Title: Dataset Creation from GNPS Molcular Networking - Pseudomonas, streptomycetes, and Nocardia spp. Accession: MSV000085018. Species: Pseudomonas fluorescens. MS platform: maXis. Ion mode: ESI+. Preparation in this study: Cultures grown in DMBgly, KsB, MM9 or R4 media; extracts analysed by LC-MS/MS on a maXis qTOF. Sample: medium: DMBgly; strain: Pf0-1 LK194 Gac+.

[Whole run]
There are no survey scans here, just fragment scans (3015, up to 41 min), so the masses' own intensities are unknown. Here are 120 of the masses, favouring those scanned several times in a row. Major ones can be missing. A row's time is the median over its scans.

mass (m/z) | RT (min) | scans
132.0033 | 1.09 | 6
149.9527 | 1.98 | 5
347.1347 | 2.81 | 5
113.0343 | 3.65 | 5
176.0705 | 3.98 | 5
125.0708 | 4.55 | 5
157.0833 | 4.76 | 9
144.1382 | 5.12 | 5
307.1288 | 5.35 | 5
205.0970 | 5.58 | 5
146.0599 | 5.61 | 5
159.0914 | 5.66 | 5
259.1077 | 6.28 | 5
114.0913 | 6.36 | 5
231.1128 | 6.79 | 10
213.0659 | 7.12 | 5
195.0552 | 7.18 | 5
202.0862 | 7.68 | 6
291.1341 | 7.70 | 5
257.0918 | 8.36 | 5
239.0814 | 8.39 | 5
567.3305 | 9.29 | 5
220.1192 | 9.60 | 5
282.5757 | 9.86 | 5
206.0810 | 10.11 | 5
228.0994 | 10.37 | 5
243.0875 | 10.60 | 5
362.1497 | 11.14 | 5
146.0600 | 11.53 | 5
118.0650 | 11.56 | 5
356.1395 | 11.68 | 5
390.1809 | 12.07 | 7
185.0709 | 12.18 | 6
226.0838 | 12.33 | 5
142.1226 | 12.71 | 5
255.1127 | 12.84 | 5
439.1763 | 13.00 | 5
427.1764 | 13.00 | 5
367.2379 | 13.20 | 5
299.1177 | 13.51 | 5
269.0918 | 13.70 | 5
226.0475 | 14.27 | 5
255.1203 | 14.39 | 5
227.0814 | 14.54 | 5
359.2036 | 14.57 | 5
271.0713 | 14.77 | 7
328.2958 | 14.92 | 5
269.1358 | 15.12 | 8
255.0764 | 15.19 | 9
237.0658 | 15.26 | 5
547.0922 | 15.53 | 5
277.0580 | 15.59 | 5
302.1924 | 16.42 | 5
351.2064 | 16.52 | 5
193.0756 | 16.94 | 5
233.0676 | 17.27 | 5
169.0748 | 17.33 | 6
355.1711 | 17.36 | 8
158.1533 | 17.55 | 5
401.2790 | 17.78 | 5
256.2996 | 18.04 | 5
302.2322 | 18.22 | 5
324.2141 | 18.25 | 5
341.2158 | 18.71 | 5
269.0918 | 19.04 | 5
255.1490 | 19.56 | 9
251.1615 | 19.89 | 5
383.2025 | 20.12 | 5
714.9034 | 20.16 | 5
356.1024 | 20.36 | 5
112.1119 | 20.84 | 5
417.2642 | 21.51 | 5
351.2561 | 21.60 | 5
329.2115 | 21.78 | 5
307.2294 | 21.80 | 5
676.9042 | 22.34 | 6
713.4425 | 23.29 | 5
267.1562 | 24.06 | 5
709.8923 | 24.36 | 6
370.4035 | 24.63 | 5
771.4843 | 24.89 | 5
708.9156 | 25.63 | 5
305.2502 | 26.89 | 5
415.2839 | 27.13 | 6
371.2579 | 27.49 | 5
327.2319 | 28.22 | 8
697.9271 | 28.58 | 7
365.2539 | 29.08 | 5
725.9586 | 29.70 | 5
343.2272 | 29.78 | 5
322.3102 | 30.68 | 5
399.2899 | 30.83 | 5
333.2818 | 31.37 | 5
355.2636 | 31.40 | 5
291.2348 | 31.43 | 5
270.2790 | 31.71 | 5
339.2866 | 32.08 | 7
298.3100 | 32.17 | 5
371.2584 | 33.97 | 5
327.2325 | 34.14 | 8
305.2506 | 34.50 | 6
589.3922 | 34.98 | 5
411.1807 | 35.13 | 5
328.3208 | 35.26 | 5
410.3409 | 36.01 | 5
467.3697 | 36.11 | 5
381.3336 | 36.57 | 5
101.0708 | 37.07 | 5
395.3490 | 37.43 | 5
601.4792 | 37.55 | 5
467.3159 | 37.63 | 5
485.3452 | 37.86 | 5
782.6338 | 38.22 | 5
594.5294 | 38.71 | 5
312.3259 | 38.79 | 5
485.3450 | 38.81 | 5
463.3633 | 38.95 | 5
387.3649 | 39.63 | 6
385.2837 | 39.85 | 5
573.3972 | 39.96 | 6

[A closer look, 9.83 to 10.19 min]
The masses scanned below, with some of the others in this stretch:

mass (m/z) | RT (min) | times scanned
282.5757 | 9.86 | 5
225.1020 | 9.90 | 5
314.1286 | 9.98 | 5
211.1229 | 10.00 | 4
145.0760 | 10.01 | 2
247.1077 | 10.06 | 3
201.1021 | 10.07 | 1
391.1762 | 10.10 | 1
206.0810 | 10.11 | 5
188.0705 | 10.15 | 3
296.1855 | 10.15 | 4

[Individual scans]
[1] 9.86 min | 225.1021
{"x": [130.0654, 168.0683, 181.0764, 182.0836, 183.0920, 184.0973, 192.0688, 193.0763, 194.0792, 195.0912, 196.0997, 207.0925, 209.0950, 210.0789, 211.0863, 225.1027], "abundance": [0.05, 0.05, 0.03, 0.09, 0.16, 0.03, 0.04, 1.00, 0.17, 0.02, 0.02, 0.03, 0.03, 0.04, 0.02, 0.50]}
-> The ion is C14H13N2O+. Estimated probability 1.00.
Peaks: 130.0654 C9H8N+ (C5H5NO lost) | 183.0920 C12H11N2+ (C2H2O lost) | 193.0763 C13H9N2+ (CH4O lost) | 225.1027 C14H13N2O+ (precursor)

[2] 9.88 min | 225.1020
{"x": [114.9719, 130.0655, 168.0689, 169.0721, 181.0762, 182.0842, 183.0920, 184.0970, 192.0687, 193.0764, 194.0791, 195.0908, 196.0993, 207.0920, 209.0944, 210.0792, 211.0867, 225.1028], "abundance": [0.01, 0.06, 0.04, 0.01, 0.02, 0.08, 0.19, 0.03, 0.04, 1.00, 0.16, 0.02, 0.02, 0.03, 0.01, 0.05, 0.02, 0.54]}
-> The ion is C14H13N2O+. Estimated probability 1.00.
Peaks: 130.0655 C9H8N+ (C5H5NO lost) | 183.0920 C12H11N2+ (C2H2O lost) | 193.0764 C13H9N2+ (CH4O lost) | 225.1028 C14H13N2O+ (precursor)

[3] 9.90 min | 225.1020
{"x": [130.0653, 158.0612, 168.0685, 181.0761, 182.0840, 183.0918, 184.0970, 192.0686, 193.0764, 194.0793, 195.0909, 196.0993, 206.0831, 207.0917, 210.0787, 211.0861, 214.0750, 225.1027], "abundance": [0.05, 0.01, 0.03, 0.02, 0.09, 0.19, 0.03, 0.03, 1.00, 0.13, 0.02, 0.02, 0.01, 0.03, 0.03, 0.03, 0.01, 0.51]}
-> The ion is C14H13N2O+. Estimated probability 1.00.
Peaks: 130.0653 C9H8N+ (C5H5NO lost) | 183.0918 C12H11N2+ (C2H2O lost) | 193.0764 C13H9N2+ (CH4O lost) | 225.1027 C14H13N2O+ (precursor)

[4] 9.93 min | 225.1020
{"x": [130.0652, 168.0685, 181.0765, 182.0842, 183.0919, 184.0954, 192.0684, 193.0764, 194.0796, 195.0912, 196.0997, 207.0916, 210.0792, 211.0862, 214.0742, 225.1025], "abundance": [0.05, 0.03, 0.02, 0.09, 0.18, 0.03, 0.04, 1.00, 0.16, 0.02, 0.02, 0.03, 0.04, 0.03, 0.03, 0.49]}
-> The ion is C14H13N2O+. Estimated probability 1.00.
Peaks: 130.0652 C9H8N+ (C5H5NO lost) | 183.0919 C12H11N2+ (C2H2O lost) | 193.0764 C13H9N2+ (CH4O lost) | 225.1025 C14H13N2O+ (precursor)

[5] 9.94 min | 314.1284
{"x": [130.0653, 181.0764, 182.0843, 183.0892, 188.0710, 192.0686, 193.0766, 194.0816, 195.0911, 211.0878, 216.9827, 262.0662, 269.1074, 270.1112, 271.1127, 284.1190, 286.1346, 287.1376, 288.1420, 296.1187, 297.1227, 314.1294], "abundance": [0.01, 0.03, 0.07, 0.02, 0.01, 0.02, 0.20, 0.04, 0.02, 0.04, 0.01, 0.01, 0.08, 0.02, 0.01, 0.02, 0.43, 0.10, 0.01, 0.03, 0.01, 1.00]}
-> Likely formula C20H15N3O ([M+H]+, ion C20H16N3O+). Estimated probability 0.84.
Peaks: 181.0764 C12H9N2+ | 182.0843 C12H10N2+• | 193.0766 C13H9N2+ | 195.0911 C13H11N2+ | 211.0878 C13H11N2O+ | 269.1074 C19H13N2+ (CH3NO lost) | 286.1346 C19H16N3+ (CO lost) | 296.1187 C20H14N3+ (H2O lost) | 314.1294 C20H16N3O+ (precursor)
Ranked candidates for C20H15N3O [M+H]+: O=CNc1ccccc1C1=Nc2ccccc2Nc2ccccc21 (in silico) (15%) | other (85%)

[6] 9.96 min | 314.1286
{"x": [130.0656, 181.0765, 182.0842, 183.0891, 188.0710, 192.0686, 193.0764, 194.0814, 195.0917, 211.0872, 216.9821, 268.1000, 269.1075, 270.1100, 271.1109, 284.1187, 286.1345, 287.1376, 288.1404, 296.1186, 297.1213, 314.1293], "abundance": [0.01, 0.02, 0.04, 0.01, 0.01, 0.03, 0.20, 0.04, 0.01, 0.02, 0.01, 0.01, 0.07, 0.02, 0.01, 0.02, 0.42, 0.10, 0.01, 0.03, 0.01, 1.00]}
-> Likely formula C20H15N3O ([M+H]+, ion C20H16N3O+). Estimated probability 0.84.
Peaks: 181.0765 C12H9N2+ | 193.0764 C13H9N2+ | 211.0872 C13H11N2O+ | 269.1075 C19H13N2+ (CH3NO lost) | 284.1187 C19H14N3+ (CH2O lost) | 286.1345 C19H16N3+ (CO lost) | 296.1186 C20H14N3+ (H2O lost) | 314.1293 C20H16N3O+ (precursor)
Ranked candidates for C20H15N3O [M+H]+: O=CNc1ccccc1C1=Nc2ccccc2Nc2ccccc21 (in silico) (15%) | other (85%)

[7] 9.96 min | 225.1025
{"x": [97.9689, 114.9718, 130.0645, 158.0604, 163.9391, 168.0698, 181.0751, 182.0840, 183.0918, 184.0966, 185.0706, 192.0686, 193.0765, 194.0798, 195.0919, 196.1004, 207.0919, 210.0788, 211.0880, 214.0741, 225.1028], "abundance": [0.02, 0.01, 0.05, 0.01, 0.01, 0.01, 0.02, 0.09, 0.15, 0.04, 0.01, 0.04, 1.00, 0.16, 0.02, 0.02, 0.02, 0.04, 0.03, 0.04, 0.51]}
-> The ion is C14H13N2O+. Estimated probability 1.00.
Peaks: 130.0645 C9H8N+ (C5H5NO lost) | 183.0918 C12H11N2+ (C2H2O lost) | 193.0765 C13H9N2+ (CH4O lost) | 225.1028 C14H13N2O+ (precursor)

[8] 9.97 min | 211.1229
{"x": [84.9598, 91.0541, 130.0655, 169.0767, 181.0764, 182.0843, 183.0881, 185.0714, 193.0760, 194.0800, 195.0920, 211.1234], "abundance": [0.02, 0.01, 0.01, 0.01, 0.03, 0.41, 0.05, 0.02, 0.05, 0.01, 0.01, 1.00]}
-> Likely formula C14H14N2 ([M+H]+, ion C14H15N2+). Estimated probability 0.99.
Peaks: 181.0764 C12H9N2+ (C2H6 lost) | 182.0843 C12H10N2+• | 211.1234 C14H15N2+ (precursor)
Ranked candidates for C14H14N2 [M+H]+: 1-propyl-9H-pyrido[3,4-b]indole, CCCc1nccc2c1[nH]c1ccccc12 (36%) | 3-Amino-9-ethylcarbazole, CCn1c2ccccc2c2cc(N)ccc21 (14%) | other (50%)

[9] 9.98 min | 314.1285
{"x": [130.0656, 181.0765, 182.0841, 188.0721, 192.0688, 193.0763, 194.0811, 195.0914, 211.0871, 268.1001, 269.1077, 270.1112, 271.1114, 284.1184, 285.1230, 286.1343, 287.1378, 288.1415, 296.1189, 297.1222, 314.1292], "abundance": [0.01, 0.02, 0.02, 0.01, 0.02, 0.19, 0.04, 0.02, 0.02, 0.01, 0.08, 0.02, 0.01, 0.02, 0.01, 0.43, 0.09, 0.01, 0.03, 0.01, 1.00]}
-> Likely formula C20H15N3O ([M+H]+, ion C20H16N3O+). Estimated probability 0.84.
Peaks: 181.0765 C12H9N2+ | 193.0763 C13H9N2+ | 195.0914 C13H11N2+ | 211.0871 C13H11N2O+ | 269.1077 C19H13N2+ (CH3NO lost) | 284.1184 C19H14N3+ (CH2O lost) | 286.1343 C19H16N3+ (CO lost) | 296.1189 C20H14N3+ (H2O lost) | 314.1292 C20H16N3O+ (precursor)
Ranked candidates for C20H15N3O [M+H]+: O=CNc1ccccc1C1=Nc2ccccc2Nc2ccccc21 (in silico) (15%) | other (85%)

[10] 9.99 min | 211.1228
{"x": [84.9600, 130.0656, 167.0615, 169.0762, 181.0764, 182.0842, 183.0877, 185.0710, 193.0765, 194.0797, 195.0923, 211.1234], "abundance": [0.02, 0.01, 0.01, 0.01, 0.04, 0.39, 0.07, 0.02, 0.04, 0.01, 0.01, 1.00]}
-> Likely formula C14H14N2 ([M+H]+, ion C14H15N2+). Estimated probability 0.99.
Peaks: 181.0764 C12H9N2+ (C2H6 lost) | 182.0842 C12H10N2+• | 211.1234 C14H15N2+ (precursor)
Ranked candidates for C14H14N2 [M+H]+: 1-propyl-9H-pyrido[3,4-b]indole, CCCc1nccc2c1[nH]c1ccccc12 (36%) | 3-Amino-9-ethylcarbazole, CCn1c2ccccc2c2cc(N)ccc21 (14%) | other (50%)

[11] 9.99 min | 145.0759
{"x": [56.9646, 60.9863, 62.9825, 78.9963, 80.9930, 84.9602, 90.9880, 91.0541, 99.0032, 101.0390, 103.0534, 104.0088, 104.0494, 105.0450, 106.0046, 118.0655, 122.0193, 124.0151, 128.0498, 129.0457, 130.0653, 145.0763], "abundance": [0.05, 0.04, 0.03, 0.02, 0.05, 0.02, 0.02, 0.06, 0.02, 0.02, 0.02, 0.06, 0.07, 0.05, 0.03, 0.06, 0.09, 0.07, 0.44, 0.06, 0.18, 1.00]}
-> Likely formula C9H8N2 ([M+H]+, ion C9H9N2+). Estimated probability 0.99.
Peaks: 91.0541 C7H7+ (C2H2N2 lost) | 101.0390 C8H5+ (CH4N2 lost) | 103.0534 C8H7+ (CH2N2 lost) | 104.0494 C7H6N+ (C2H3N lost) | 105.0450 C6H5N2+ (C3H4 lost) | 118.0655 C8H8N+ (HCN lost) | 128.0498 C9H6N+ (NH3 lost) | 129.0457 C8H5N2+ (CH4 lost) | 145.0763 C9H9N2+ (precursor)
Ranked candidates for C9H8N2 [M+H]+: Benzodiazepine, C1=Cc2ccccc2NN=C1 (32%) | 2-aminoquinoline, Nc1ccc2ccccc2n1 (15%) | 4-Aminoquinoline, Nc1ccnc2ccccc12 (12%) | 3-Aminoquinoline, Nc1cnc2ccccc2c1 (7%) | other (34%)

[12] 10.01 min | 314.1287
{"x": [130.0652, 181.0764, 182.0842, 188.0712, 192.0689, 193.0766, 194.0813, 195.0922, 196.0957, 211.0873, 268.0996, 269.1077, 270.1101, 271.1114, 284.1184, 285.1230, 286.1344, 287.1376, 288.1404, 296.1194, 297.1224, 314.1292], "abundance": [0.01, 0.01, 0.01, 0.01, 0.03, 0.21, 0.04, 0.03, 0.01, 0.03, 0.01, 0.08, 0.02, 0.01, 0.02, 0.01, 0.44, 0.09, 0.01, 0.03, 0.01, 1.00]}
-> Likely formula C20H15N3O ([M+H]+, ion C20H16N3O+). Estimated probability 0.84.
Peaks: 193.0766 C13H9N2+ | 195.0922 C13H11N2+ | 211.0873 C13H11N2O+ | 269.1077 C19H13N2+ (CH3NO lost) | 284.1184 C19H14N3+ (CH2O lost) | 286.1344 C19H16N3+ (CO lost) | 296.1194 C20H14N3+ (H2O lost) | 314.1292 C20H16N3O+ (precursor)
Ranked candidates for C20H15N3O [M+H]+: O=CNc1ccccc1C1=Nc2ccccc2Nc2ccccc21 (in silico) (15%) | other (85%)

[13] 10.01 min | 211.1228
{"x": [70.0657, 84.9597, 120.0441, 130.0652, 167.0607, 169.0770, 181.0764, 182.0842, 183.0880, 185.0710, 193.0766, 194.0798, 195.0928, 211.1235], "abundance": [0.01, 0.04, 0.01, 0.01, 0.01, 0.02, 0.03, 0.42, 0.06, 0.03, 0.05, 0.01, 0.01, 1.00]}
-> Likely formula C14H14N2 ([M+H]+, ion C14H15N2+). Estimated probability 0.99.
Peaks: 169.0770 C11H9N2+ (C3H6 lost) | 181.0764 C12H9N2+ (C2H6 lost) | 182.0842 C12H10N2+• | 211.1235 C14H15N2+ (precursor)
Ranked candidates for C14H14N2 [M+H]+: 1-propyl-9H-pyrido[3,4-b]indole, CCCc1nccc2c1[nH]c1ccccc12 (36%) | 3-Amino-9-ethylcarbazole, CCn1c2ccccc2c2cc(N)ccc21 (14%) | other (50%)

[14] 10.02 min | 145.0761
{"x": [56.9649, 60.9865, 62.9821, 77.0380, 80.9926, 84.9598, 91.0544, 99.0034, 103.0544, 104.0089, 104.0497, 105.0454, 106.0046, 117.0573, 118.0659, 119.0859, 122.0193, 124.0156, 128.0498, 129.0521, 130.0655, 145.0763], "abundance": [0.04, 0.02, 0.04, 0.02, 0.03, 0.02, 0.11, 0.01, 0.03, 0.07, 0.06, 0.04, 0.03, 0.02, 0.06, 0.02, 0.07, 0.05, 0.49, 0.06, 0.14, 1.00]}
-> Likely formula C9H8N2 ([M+H]+, ion C9H9N2+). Estimated probability 0.96.
Peaks: 91.0544 C7H7+ (C2H2N2 lost) | 103.0544 C8H7+ (CH2N2 lost) | 104.0497 C7H6N+ (C2H3N lost) | 105.0454 C6H5N2+ (C3H4 lost) | 118.0659 C8H8N+ (HCN lost) | 128.0498 C9H6N+ (NH3 lost) | 145.0763 C9H9N2+ (precursor)
Ranked candidates for C9H8N2 [M+H]+: 4-Aminoquinoline, Nc1ccnc2ccccc12 (17%) | 3-methylideneisoindol-1-amine, C=C1N=C(N)c2ccccc21 (9%) | 3-iminoinden-1-amine, N=C1C=C(N)c2ccccc21 (3%) | other (71%)

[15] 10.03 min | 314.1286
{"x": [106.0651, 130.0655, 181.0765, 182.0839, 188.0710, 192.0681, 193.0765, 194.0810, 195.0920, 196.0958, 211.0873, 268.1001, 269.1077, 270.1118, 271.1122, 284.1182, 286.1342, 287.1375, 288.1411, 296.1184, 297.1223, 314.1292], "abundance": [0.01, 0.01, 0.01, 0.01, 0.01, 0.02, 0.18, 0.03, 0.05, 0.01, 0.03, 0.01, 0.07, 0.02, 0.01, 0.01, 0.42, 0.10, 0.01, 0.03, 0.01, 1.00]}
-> Likely formula C20H15N3O ([M+H]+, ion C20H16N3O+). Estimated probability 0.84.
Peaks: 193.0765 C13H9N2+ | 195.0920 C13H11N2+ | 211.0873 C13H11N2O+ | 269.1077 C19H13N2+ (CH3NO lost) | 286.1342 C19H16N3+ (CO lost) | 296.1184 C20H14N3+ (H2O lost) | 314.1292 C20H16N3O+ (precursor)
Ranked candidates for C20H15N3O [M+H]+: O=CNc1ccccc1C1=Nc2ccccc2Nc2ccccc21 (in silico) (15%) | other (85%)

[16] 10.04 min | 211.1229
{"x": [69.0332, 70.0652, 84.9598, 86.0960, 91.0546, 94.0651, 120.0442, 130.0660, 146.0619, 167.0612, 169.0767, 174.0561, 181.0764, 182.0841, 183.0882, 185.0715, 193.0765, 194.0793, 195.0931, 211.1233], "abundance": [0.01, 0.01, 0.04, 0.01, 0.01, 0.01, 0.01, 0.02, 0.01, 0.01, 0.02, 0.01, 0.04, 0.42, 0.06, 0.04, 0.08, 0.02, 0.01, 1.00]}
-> Likely formula C14H14N2 ([M+H]+, ion C14H15N2+). Estimated probability 0.98.
Peaks: 169.0767 C11H9N2+ (C3H6 lost) | 181.0764 C12H9N2+ (C2H6 lost) | 182.0841 C12H10N2+• | 211.1233 C14H15N2+ (precursor)
Ranked candidates for C14H14N2 [M+H]+: 1-propyl-9H-pyrido[3,4-b]indole, CCCc1nccc2c1[nH]c1ccccc12 (36%) | 3-Amino-9-ethylcarbazole, CCn1c2ccccc2c2cc(N)ccc21 (14%) | other (50%)

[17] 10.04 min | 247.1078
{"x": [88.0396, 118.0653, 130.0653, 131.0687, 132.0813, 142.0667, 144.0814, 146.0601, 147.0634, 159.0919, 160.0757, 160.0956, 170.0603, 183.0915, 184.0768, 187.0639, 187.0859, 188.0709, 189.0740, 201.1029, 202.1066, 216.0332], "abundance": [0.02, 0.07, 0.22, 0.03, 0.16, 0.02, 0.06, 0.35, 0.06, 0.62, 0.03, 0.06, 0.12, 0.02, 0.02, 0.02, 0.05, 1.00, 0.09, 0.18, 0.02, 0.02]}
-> Level 2: N-Acetyltryptophan | C13H14N2O3 | [M+H]+ | CC(O)=NC(Cc1c[nH]c2ccccc12)C(=O)O.
Peaks: 88.0396 C3H6NO2+ | 118.0653 C8H8N+ (*c1c[nH]c2ccccc12) | 130.0653 C9H8N+ indolylmethyl (quinolinium) | 132.0813 C9H10N+ (*Cc1c[nH]c2ccccc12) | 144.0814 C10H10N+ | 146.0601 C9H8NO+ | 159.0919 C10H11N2+ tryptophan immonium | 160.0757 C10H10NO+ (C3H5NO2 lost) | 170.0603 C11H8NO+ (C2H7NO2 lost) | 183.0915 C12H11N2+ (CH2O2 + H2O lost) | 184.0768 C12H10NO+ (CH5NO2 lost) | 188.0709 C11H10NO2+ (*C(Cc1c[nH]c2ccccc12)C(=O)O) | 201.1029 C12H13N2O+ (CH2O2 lost)

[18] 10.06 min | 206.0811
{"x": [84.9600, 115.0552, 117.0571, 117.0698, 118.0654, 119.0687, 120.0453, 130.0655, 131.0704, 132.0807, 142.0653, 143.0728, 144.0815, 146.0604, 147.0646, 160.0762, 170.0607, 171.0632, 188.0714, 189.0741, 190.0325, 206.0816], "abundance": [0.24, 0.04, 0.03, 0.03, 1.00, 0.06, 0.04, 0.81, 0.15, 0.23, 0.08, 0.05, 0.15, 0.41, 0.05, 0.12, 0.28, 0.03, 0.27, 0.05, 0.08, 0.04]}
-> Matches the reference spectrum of Indolelactic acid. Formula C11H11NO3, ion [M+H]+, structure O=C(O)C(O)Cc1c[nH]c2ccccc12. Class: Indoles and derivatives.
Peaks: 115.0552 C9H7+ (C2H5NO3 lost) | 118.0654 C8H8N+ (*c1c[nH]c2ccccc12) | 130.0655 C9H8N+ indolylmethyl (quinolinium) | 132.0807 C9H10N+ (*Cc1c[nH]c2ccccc12) | 142.0653 C10H8N+ (CH2O2 + H2O lost) | 144.0815 C10H10N+ (CH2O3 lost) | 146.0604 C9H8NO+ (C2H4O2 lost) | 160.0762 C10H10NO+ (CH2O2 lost) | 170.0607 C11H8NO+ (2 H2O lost) | 188.0714 C11H10NO2+ (H2O lost) | 206.0816 C11H12NO3+ (precursor)

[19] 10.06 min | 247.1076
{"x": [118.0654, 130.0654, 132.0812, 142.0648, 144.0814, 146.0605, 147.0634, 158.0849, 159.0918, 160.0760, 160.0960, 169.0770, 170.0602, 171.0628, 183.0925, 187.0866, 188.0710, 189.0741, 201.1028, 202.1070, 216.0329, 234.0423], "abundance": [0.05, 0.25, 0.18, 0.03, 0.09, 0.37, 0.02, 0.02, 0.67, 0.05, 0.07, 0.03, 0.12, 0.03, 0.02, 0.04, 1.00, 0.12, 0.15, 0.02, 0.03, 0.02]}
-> [M+H]+ of N-Acetyltryptophan (C13H14N2O3); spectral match. CC(O)=NC(Cc1c[nH]c2ccccc12)C(=O)O.
Peaks: 118.0654 C8H8N+ (*c1c[nH]c2ccccc12) | 130.0654 C9H8N+ indolylmethyl (quinolinium) | 132.0812 C9H10N+ (*Cc1c[nH]c2ccccc12) | 142.0648 C10H8N+ | 144.0814 C10H10N+ | 146.0605 C9H8NO+ | 159.0918 C10H11N2+ tryptophan immonium | 160.0760 C10H10NO+ (C3H5NO2 lost) | 169.0770 C11H9N2+ (C2H6O3 lost) | 170.0602 C11H8NO+ (C2H7NO2 lost) | 183.0925 C12H11N2+ (CH2O2 + H2O lost) | 187.0866 C11H11N2O+ (C2H4O2 lost) | 188.0710 C11H10NO2+ (*C(Cc1c[nH]c2ccccc12)C(=O)O) | 201.1028 C12H13N2O+ (CH2O2 lost)

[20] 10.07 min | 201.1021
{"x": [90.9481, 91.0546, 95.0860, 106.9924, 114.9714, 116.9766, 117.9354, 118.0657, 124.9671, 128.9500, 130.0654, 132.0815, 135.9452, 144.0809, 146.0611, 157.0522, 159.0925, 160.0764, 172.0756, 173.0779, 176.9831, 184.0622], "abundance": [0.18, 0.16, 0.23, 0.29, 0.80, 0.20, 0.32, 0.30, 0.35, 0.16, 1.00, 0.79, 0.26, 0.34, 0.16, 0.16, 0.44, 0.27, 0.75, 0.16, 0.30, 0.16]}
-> Likely formula C12H12N2O ([M+H]+, ion C12H13N2O+). Estimated probability 0.84.
Peaks: 91.0546 C7H7+ | 118.0657 C8H8N+ (C4H5NO lost) | 130.0654 C9H8N+ (C3H5NO lost) | 132.0815 C9H10N+ (C3H3NO lost) | 144.0809 C10H10N+ (C2H3NO lost) | 146.0611 C9H8NO+ (C3H5N lost) | 157.0522 C10H7NO+• | 159.0925 C10H11N2+ (C2H2O lost) | 160.0764 C10H10NO+ (C2H3N lost) | 172.0756 C11H10NO+ (CH3N lost)

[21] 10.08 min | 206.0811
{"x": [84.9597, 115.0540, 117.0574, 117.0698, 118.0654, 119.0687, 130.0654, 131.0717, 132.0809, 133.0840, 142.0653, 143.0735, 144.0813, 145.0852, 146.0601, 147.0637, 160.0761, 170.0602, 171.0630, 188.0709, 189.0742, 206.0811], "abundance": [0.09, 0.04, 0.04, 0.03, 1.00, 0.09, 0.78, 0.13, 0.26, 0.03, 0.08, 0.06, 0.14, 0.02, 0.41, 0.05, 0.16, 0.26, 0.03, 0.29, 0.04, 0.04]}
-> [M+H]+ of Indolelactic acid (C11H11NO3); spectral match. O=C(O)C(O)Cc1c[nH]c2ccccc12 Stereochemistry is not determined.
Peaks: 115.0540 C9H7+ (C2H5NO3 lost) | 118.0654 C8H8N+ (*c1c[nH]c2ccccc12) | 130.0654 C9H8N+ indolylmethyl (quinolinium) | 132.0809 C9H10N+ (*Cc1c[nH]c2ccccc12) | 142.0653 C10H8N+ (CH2O2 + H2O lost) | 144.0813 C10H10N+ (CH2O3 lost) | 146.0601 C9H8NO+ (C2H4O2 lost) | 160.0761 C10H10NO+ (CH2O2 lost) | 170.0602 C11H8NO+ (2 H2O lost) | 188.0709 C11H10NO2+ (H2O lost) | 206.0811 C11H12NO3+ (precursor)

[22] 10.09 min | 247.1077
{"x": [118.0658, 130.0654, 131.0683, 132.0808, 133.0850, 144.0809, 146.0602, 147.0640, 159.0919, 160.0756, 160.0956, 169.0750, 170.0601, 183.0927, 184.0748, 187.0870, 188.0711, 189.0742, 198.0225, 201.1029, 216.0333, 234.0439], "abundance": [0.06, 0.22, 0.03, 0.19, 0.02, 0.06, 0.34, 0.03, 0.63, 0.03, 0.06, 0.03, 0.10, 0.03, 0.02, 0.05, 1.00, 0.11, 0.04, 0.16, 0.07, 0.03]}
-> Putatively N-Acetyltryptophan (C13H14N2O3, [M+H]+): CC(O)=NC(Cc1c[nH]c2ccccc12)C(=O)O.
Peaks: 118.0658 C8H8N+ (*c1c[nH]c2ccccc12) | 130.0654 C9H8N+ indolylmethyl (quinolinium) | 132.0808 C9H10N+ (*Cc1c[nH]c2ccccc12) | 144.0809 C10H10N+ | 146.0602 C9H8NO+ | 159.0919 C10H11N2+ tryptophan immonium | 160.0756 C10H10NO+ (C3H5NO2 lost) | 170.0601 C11H8NO+ (C2H7NO2 lost) | 183.0927 C12H11N2+ (CH2O2 + H2O lost) | 187.0870 C11H11N2O+ (C2H4O2 lost) | 188.0711 C11H10NO2+ (*C(Cc1c[nH]c2ccccc12)C(=O)O) | 201.1029 C12H13N2O+ (CH2O2 lost)

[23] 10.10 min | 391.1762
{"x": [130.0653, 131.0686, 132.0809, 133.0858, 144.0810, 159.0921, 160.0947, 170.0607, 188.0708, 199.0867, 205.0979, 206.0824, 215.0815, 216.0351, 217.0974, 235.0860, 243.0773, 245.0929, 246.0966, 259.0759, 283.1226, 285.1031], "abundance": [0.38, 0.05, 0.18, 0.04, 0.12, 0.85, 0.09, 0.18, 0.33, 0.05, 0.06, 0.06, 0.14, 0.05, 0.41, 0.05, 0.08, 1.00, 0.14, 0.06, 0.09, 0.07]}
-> Formula C22H22N4O3, ion [M+H]+. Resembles H-trp-trp-oh (NC(Cc1c[nH]c2ccccc12)C(=O)NC(Cc1c[nH]c2ccccc12)C(=O)O) but not peak for peak; possibly an isomer. Class: Carboxylic acids and derivatives.
Peaks: 130.0653 C9H8N+ | 132.0809 C9H10N+ | 144.0810 C10H10N+ | 159.0921 C10H11N2+ | 170.0607 C11H8NO+ | 188.0708 C11H10NO2+ | 199.0867 C12H11N2O+ | 205.0979 C11H13N2O2+ | 215.0815 C12H11N2O2+ | 217.0974 C12H13N2O2+ | 235.0860 C15H11N2O+ | 243.0773 C13H11N2O3+ | 245.0929 C13H13N2O3+ | 283.1226 C20H15N2+ | 285.1031 C19H13N2O+

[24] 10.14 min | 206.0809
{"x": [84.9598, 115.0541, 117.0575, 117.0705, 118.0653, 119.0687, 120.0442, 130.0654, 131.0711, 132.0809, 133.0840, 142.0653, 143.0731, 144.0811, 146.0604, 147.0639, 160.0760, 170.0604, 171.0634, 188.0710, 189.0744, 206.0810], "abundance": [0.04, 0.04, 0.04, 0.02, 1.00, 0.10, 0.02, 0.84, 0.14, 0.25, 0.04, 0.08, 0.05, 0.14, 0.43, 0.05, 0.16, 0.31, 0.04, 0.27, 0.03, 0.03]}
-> C11H11NO3, seen as [M+H]+. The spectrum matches Indolelactic acid, O=C(O)C(O)Cc1c[nH]c2ccccc12 (MSI level 2). Compound class: Organoheterocyclic compounds > Indoles and derivatives.
Peaks: 115.0541 C9H7+ (C2H5NO3 lost) | 118.0653 C8H8N+ (*c1c[nH]c2ccccc12) | 130.0654 C9H8N+ indolylmethyl (quinolinium) | 132.0809 C9H10N+ (*Cc1c[nH]c2ccccc12) | 142.0653 C10H8N+ (CH2O2 + H2O lost) | 144.0811 C10H10N+ (CH2O3 lost) | 146.0604 C9H8NO+ (C2H4O2 lost) | 160.0760 C10H10NO+ (CH2O2 lost) | 170.0604 C11H8NO+ (2 H2O lost) | 188.0710 C11H10NO2+ (H2O lost) | 206.0810 C11H12NO3+ (precursor)

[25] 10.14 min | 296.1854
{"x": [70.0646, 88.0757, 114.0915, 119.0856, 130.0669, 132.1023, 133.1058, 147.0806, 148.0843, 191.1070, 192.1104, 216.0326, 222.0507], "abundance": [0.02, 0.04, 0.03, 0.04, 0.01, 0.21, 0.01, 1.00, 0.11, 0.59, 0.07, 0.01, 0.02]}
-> Likely formula C16H25NO4 ([M+H]+, ion C16H26NO4+). Estimated probability 0.91. Likely class: Benzene and substituted derivatives.
Peaks: 119.0856 C9H11+ | 132.1023 C6H14NO2+ | 147.0806 C10H11O+ | 191.1070 C12H15O2+
Ranked candidates for C16H25NO4 [M+H]+: Cc1cc(C)c(C(=O)OCCN(CCO)CCO)c(C)c1 (in silico) (19%) | other (81%)

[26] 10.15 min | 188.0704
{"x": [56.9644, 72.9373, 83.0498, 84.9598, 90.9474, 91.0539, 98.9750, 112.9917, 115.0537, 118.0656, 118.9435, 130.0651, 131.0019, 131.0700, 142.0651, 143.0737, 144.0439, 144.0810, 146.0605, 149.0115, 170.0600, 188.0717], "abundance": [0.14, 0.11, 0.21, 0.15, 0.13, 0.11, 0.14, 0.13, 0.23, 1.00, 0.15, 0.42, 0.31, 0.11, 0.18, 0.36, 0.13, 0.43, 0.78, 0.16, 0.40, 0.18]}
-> Comes out with scan 18, and together they fit one molecule, C11H11NO3, as [M+H]+ there and [M+H-H2O]+ here. That would make the ion C11H10NO2+.
Peaks: 83.0498 C5H7O+ | 91.0539 C7H7+ (C4H3NO2 lost) | 115.0537 C9H7+ (C2H3NO2 lost) | 118.0656 C8H8N+ (C3H2O2 lost) | 130.0651 C9H8N+ (C2H2O2 lost) | 142.0651 C10H8N+ (CH2O2 lost) | 143.0737 C10H9N+• | 144.0439 C9H6NO+ (C2H4O lost) | 144.0810 C10H10N+ (CO2 lost) | 146.0605 C9H8NO+ (C2H2O lost) | 170.0600 C11H8NO+ (H2O lost) | 188.0717 C11H10NO2+ (precursor)

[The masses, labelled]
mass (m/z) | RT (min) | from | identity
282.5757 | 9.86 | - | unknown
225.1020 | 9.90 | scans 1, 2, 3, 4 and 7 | C14H13N2O+
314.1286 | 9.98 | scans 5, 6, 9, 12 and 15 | probably C20H15N3O [M+H]+
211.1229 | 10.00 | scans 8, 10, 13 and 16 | probably C14H14N2 [M+H]+
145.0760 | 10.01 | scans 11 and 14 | probably C9H8N2 [M+H]+
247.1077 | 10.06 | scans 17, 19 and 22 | putatively N-Acetyltryptophan, C13H14N2O3 [M+H]+
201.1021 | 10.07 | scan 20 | probably C12H12N2O [M+H]+
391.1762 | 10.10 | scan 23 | tentatively H-trp-trp-oh or an isomer, C22H22N4O3 [M+H]+
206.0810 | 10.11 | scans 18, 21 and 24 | putatively Indolelactic acid, C11H11NO3 [M+H]+
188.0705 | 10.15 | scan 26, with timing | probably [M+H-H2O]+ of the molecule that gives 206.0810 (putatively Indolelactic acid)
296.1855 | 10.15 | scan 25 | probably C16H25NO4 [M+H]+

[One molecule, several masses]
- At 10.11 min, 2 masses probably come from one molecule, putatively Indolelactic acid (C11H11NO3): 206.0810 [M+H]+ and 188.0705 [M+H-H2O]+.